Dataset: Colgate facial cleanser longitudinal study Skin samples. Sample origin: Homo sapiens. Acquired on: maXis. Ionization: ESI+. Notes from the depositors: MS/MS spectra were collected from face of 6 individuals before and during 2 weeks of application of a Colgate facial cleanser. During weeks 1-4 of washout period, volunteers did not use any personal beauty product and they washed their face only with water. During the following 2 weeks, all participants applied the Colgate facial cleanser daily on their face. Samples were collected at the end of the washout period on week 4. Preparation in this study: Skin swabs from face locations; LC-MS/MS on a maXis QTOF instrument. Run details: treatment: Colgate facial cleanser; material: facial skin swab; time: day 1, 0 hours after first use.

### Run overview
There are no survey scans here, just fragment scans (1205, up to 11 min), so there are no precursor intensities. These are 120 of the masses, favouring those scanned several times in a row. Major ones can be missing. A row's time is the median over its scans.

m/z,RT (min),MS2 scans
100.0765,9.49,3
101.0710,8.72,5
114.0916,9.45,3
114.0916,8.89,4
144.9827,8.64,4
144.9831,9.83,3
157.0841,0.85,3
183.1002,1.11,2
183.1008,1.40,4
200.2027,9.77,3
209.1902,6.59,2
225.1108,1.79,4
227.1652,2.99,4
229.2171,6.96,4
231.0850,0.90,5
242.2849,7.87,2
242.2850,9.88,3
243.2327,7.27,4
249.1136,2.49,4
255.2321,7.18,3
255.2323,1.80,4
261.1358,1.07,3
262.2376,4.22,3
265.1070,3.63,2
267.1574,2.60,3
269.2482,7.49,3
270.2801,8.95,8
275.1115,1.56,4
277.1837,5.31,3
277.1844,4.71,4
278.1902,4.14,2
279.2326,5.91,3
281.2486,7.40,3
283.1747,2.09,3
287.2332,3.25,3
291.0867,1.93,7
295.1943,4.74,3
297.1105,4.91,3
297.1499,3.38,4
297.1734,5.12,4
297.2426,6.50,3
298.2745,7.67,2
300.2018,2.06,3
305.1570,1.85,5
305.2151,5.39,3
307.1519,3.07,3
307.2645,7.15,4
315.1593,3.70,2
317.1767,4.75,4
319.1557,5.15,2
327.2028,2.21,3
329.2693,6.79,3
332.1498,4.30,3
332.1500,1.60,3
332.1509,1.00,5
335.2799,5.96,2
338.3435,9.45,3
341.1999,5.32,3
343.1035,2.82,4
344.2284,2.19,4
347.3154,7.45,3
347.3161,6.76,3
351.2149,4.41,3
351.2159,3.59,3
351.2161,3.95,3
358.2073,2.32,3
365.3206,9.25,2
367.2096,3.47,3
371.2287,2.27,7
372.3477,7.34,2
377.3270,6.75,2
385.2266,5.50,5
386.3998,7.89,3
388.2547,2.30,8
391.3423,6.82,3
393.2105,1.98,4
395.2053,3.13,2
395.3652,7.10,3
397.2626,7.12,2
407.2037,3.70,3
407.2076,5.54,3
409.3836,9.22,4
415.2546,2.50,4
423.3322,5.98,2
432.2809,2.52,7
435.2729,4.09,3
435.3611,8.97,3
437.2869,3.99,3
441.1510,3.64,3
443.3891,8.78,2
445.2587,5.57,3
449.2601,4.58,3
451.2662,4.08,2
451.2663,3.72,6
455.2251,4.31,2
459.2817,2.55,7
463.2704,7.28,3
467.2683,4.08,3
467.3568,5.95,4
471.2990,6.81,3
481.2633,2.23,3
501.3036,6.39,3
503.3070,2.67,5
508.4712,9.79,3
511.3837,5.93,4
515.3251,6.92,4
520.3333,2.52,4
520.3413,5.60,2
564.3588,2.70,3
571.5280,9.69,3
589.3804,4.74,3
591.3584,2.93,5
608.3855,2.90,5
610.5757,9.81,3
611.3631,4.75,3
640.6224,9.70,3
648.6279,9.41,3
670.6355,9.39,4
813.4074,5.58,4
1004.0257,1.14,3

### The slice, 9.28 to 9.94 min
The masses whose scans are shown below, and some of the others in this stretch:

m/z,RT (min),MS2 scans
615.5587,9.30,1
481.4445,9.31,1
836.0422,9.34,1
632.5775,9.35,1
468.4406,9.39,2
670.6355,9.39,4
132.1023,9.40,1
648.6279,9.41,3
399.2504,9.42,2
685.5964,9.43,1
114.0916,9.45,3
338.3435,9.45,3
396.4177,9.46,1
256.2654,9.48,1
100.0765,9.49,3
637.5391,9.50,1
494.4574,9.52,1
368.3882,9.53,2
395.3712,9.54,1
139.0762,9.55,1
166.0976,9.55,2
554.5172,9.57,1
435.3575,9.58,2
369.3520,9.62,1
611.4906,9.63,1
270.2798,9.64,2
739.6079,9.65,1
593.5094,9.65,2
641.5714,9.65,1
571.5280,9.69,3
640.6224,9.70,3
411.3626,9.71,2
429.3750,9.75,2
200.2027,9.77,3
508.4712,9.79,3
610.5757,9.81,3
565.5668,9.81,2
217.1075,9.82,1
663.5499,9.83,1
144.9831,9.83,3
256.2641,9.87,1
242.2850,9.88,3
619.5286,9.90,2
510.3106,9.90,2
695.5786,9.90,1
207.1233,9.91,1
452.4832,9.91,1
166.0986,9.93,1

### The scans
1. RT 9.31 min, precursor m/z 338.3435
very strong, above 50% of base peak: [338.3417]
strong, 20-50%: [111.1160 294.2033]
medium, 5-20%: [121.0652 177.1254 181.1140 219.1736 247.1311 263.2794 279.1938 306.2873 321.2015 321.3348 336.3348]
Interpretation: Best ion formula, uncertain: C22H44NO+. A better scan would help confirm this. Some main peaks are unassigned, so the spectrum may be mixed.

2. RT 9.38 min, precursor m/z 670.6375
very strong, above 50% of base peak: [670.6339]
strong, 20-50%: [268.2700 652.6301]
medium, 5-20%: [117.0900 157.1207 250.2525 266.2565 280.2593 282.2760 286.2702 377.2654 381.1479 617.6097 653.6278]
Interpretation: Losses from the precursor: H2O to 652.6301. Best ion formula, uncertain: C41H84NO5+. A better scan would help confirm this.

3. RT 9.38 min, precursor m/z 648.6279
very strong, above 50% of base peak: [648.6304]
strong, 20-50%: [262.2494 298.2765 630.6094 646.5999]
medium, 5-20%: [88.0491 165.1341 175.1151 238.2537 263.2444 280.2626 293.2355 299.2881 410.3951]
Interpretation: Best ion formula, uncertain: C42H82NO3+.

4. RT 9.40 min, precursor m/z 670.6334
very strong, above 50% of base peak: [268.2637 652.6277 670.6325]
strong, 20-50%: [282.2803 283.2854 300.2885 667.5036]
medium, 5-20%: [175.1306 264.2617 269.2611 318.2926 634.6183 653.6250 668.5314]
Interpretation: Ion C41H84NO5+, likely [M+H]+ of C41H83NO5; structure open. Estimated probability 0.75. Class: Sphingolipids.

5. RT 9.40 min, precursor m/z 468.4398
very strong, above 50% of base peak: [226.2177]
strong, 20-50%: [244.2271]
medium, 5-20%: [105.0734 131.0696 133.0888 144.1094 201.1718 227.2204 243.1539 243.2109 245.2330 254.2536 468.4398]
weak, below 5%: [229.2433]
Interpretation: Best ion formula, uncertain: C29H58NO3+. A better scan would help confirm this. Estimated probability 0.88.

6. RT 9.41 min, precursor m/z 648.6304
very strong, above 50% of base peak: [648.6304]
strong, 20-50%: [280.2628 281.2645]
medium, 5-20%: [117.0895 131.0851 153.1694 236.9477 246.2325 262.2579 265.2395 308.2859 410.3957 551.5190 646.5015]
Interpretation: Tentatively the lipid Cer 42:2;O2 (C42H81NO3, [M+H]+).

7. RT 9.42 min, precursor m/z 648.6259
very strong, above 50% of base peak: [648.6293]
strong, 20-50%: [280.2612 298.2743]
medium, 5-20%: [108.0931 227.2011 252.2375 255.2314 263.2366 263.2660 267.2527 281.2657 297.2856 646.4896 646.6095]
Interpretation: Fragments: 298.2743 C18H36NO2+, 280.2612 C18H34NO+. Ion C42H82NO3+, likely [M+H]+ of C42H81NO3; structure open.

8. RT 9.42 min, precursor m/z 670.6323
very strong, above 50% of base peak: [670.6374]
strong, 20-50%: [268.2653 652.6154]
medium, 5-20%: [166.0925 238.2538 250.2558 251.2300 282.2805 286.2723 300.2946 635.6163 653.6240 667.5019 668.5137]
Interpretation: Tentatively the lipid Cer 41:0;O4 (C41H83NO5, [M+H]+).

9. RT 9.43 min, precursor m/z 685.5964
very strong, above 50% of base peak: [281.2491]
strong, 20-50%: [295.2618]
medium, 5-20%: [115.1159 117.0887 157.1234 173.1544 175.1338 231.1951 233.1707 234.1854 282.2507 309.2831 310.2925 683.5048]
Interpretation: By mass alone: 173.1544 C10H21O2+, 157.1234 C9H17O2+.

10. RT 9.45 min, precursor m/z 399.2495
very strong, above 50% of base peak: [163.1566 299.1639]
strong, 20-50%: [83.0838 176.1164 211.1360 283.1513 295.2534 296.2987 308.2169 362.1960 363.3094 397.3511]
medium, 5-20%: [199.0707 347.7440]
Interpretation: Best ion formula, uncertain: C18H40O7P+. A better scan would help confirm this. Some main peaks are unassigned, so the spectrum may be mixed.

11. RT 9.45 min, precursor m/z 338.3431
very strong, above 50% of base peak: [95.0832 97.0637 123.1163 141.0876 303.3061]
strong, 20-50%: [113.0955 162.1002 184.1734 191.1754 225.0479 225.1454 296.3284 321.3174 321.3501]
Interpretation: Losses from the precursor: NH3 to 321.3174, H2O + NH3 to 303.3061. The ion is C22H44NO+. A better scan would help confirm this.

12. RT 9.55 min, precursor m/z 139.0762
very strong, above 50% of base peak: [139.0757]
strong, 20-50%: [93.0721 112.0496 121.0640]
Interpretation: Best ion formula, uncertain: C8H11O2+.

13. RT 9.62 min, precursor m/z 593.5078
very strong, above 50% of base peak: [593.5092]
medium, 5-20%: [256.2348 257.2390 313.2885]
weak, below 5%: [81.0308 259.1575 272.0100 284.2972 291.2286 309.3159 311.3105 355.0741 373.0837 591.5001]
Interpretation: Best ion formula, uncertain: C35H70NaO5+. This ion alone may not settle the call.

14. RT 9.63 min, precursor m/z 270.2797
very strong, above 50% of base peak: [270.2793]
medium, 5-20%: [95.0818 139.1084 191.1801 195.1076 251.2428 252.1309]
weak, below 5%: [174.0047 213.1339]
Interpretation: The ion is C17H36NO+. A better scan would help confirm this.

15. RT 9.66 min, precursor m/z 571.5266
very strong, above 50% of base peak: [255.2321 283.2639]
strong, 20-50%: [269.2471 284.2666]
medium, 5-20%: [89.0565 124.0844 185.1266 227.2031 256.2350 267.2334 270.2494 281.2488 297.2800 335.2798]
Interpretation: Ion C35H71O5+, likely [M+H]+ of C35H70O5; structure open. Estimated probability 0.93.

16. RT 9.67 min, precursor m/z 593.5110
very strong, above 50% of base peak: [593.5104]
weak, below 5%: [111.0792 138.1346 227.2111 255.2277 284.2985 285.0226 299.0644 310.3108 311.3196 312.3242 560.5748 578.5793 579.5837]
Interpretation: Elutes with scan 15, and the two masses fit one molecule, C35H70O5, as [M+H]+ there and [M+Na]+ here. The ion is then C35H70NaO5+.

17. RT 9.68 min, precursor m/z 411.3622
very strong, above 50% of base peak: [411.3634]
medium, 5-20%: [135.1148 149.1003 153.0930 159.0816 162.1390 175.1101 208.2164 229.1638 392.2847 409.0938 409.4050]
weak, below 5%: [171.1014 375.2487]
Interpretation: Best ion formula, uncertain: C29H47O+. A better scan would help confirm this.

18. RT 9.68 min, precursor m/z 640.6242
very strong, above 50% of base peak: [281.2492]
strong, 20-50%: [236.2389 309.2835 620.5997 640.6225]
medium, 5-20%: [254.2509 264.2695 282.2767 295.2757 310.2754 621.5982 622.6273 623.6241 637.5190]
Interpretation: Assigned ions: 310.2754 C19H36NO2+, 282.2767 C18H36NO+, 281.2492 C18H33O2+, 264.2695 C18H34N+. Best ion formula, uncertain: C40H82NO4+.

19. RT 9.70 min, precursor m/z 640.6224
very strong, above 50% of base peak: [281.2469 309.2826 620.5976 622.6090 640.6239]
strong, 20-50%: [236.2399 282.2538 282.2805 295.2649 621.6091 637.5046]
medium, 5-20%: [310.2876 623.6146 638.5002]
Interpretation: Losses from the precursor: H2O to 622.6090. Ion C40H82NO4+, likely [M+H]+ of C40H81NO4; structure open. Estimated probability 0.92. Class: Sphingolipids.

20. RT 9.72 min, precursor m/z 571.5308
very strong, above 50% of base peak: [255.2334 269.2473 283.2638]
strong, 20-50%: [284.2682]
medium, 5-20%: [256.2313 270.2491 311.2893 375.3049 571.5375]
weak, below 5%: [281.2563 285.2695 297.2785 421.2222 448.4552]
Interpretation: Peaks explained: 283.2638 C18H35O2+, 269.2473 C17H33O2+, 255.2334 C16H31O2+. Ion C35H71O5+, likely [M+H]+ of C35H70O5; structure open. Estimated probability 0.93.

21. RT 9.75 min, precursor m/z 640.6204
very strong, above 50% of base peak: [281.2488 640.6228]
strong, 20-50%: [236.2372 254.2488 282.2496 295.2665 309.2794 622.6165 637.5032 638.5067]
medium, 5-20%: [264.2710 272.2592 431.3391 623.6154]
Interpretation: Ion C40H82NO4+, likely [M+H]+ of C40H81NO4; structure open. Estimated probability 0.86. Class: Sphingolipids. A better scan would help confirm this.

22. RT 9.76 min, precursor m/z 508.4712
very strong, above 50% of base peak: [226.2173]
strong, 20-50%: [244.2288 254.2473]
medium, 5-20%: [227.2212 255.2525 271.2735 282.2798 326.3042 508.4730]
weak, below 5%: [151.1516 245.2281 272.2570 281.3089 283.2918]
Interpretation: Probably Cer 32:2;O2, C32H61NO3, as [M+H]+. Estimated probability 0.89.

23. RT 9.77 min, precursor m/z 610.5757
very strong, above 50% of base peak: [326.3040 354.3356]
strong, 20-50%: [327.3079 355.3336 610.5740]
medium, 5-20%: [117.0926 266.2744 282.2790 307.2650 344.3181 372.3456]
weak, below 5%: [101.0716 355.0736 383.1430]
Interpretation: Assigned product ions: 372.3456 C22H46NO3+, 354.3356 C22H44NO2+, 344.3181 C20H42NO3+, 326.3040 C20H40NO2+, 307.2650 C20H35O2+, 282.2790 C18H36NO+. Ion C38H76NO4+, likely [M+H]+ of C38H75NO4; structure open. Estimated probability 0.80.

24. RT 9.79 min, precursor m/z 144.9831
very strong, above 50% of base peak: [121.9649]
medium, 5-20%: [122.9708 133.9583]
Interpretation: The ion is C5H2N2NaS+. Some main peaks are unassigned, so the spectrum may be mixed.

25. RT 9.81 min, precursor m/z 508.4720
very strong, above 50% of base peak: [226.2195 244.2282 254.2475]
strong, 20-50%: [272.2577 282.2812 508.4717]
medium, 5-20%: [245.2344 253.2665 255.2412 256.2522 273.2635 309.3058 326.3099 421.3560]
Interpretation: Probably Cer 32:2;O2, C32H61NO3, as [M+H]+. Estimated probability 0.85.

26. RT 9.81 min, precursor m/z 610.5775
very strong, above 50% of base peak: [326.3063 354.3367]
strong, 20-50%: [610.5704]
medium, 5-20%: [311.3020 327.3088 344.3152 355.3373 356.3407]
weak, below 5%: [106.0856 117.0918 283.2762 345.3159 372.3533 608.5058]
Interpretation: Ion C38H76NO4+, likely [M+H]+ of C38H75NO4; structure open. A better scan would help confirm this. Estimated probability 0.89.

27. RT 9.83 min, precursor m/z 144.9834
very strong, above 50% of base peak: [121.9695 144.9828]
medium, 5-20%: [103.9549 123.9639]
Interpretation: Best ion formula, uncertain: C5H2N2NaS+. A better scan would help confirm this.

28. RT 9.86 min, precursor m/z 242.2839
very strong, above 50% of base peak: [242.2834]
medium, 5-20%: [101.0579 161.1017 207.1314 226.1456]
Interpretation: The ion is C16H36N+.

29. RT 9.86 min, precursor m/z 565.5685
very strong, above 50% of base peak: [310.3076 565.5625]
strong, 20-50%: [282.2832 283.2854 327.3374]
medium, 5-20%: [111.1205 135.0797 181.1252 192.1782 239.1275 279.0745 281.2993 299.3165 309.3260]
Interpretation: Tentatively N-[2-(hexadecanoylamino)ethyl]octadecanamide, CCCCCCCCCCCCCCCCCC(=O)NCCNC(=O)CCCCCCCCCCCCCCC or a related isomer (C36H72N2O2, [M+H]+). A better scan would help confirm this. Estimated probability 0.69.

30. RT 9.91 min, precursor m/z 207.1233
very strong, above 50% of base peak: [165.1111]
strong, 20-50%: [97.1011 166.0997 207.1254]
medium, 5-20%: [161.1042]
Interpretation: The ion is C10H15N4O+. A better scan would help confirm this. Some main peaks are unassigned, so the spectrum may be mixed.

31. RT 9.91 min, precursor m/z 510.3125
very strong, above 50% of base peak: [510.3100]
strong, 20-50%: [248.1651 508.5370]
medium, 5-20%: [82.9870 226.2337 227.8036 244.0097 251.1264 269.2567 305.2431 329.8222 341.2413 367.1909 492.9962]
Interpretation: Best ion formula, uncertain: C33H40N3O2+. A better scan would help confirm this.

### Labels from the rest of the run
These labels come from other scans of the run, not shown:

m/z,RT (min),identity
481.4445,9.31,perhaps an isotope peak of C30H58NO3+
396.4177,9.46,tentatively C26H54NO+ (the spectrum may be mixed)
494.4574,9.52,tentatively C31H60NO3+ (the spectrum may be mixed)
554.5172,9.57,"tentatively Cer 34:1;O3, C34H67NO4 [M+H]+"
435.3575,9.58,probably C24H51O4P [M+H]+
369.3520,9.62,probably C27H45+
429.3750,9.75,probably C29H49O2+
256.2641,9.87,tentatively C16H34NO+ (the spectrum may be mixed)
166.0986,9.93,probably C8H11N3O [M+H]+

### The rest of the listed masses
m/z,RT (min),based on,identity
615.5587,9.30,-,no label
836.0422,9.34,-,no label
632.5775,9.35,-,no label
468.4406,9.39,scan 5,tentatively C29H58NO3+
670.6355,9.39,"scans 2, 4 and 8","tentatively Cer 41:0;O4, C41H83NO5 [M+H]+"
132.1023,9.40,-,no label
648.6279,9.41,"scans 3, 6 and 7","tentatively Cer 42:2;O2, C42H81NO3 [M+H]+"
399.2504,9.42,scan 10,tentatively C18H40O7P+ (the spectrum may be mixed)
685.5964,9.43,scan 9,no label
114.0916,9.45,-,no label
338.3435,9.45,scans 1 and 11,tentatively C22H44NO+ (the spectrum may be mixed)
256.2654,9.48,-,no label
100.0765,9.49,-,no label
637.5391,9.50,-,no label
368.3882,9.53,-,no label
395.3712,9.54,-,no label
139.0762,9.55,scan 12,tentatively C8H11O2+
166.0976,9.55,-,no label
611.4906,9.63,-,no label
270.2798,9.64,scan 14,probably C17H36NO+
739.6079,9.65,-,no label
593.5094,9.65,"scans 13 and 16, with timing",probably [M+Na]+ of the molecule that gives 571.5280 (C35H70O5)
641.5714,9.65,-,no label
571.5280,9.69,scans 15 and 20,probably C35H70O5 [M+H]+
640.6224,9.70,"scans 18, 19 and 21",probably C40H81NO4 [M+H]+
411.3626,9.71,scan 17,tentatively C29H47O+
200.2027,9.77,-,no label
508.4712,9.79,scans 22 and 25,"likely Cer 32:2;O2, C32H61NO3 [M+H]+"
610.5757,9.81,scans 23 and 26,probably C38H75NO4 [M+H]+
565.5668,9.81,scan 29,"tentatively N-[2-(hexadecanoylamino)ethyl]octadecanamide or an isomer, C36H72N2O2 [M+H]+, usually a lab contaminant"
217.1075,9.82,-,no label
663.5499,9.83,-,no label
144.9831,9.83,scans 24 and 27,probably C5H2N2NaS+ (the spectrum may be mixed)
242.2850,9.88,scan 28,probably C16H36N+
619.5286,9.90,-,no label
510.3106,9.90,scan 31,tentatively C33H40N3O2+
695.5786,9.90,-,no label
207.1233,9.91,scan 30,probably C10H15N4O+ (the spectrum may be mixed)
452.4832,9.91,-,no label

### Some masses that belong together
- At 9.69 min, 2 masses probably come from one molecule, C35H70O5: 571.5280 [M+H]+ and 593.5094 [M+Na]+.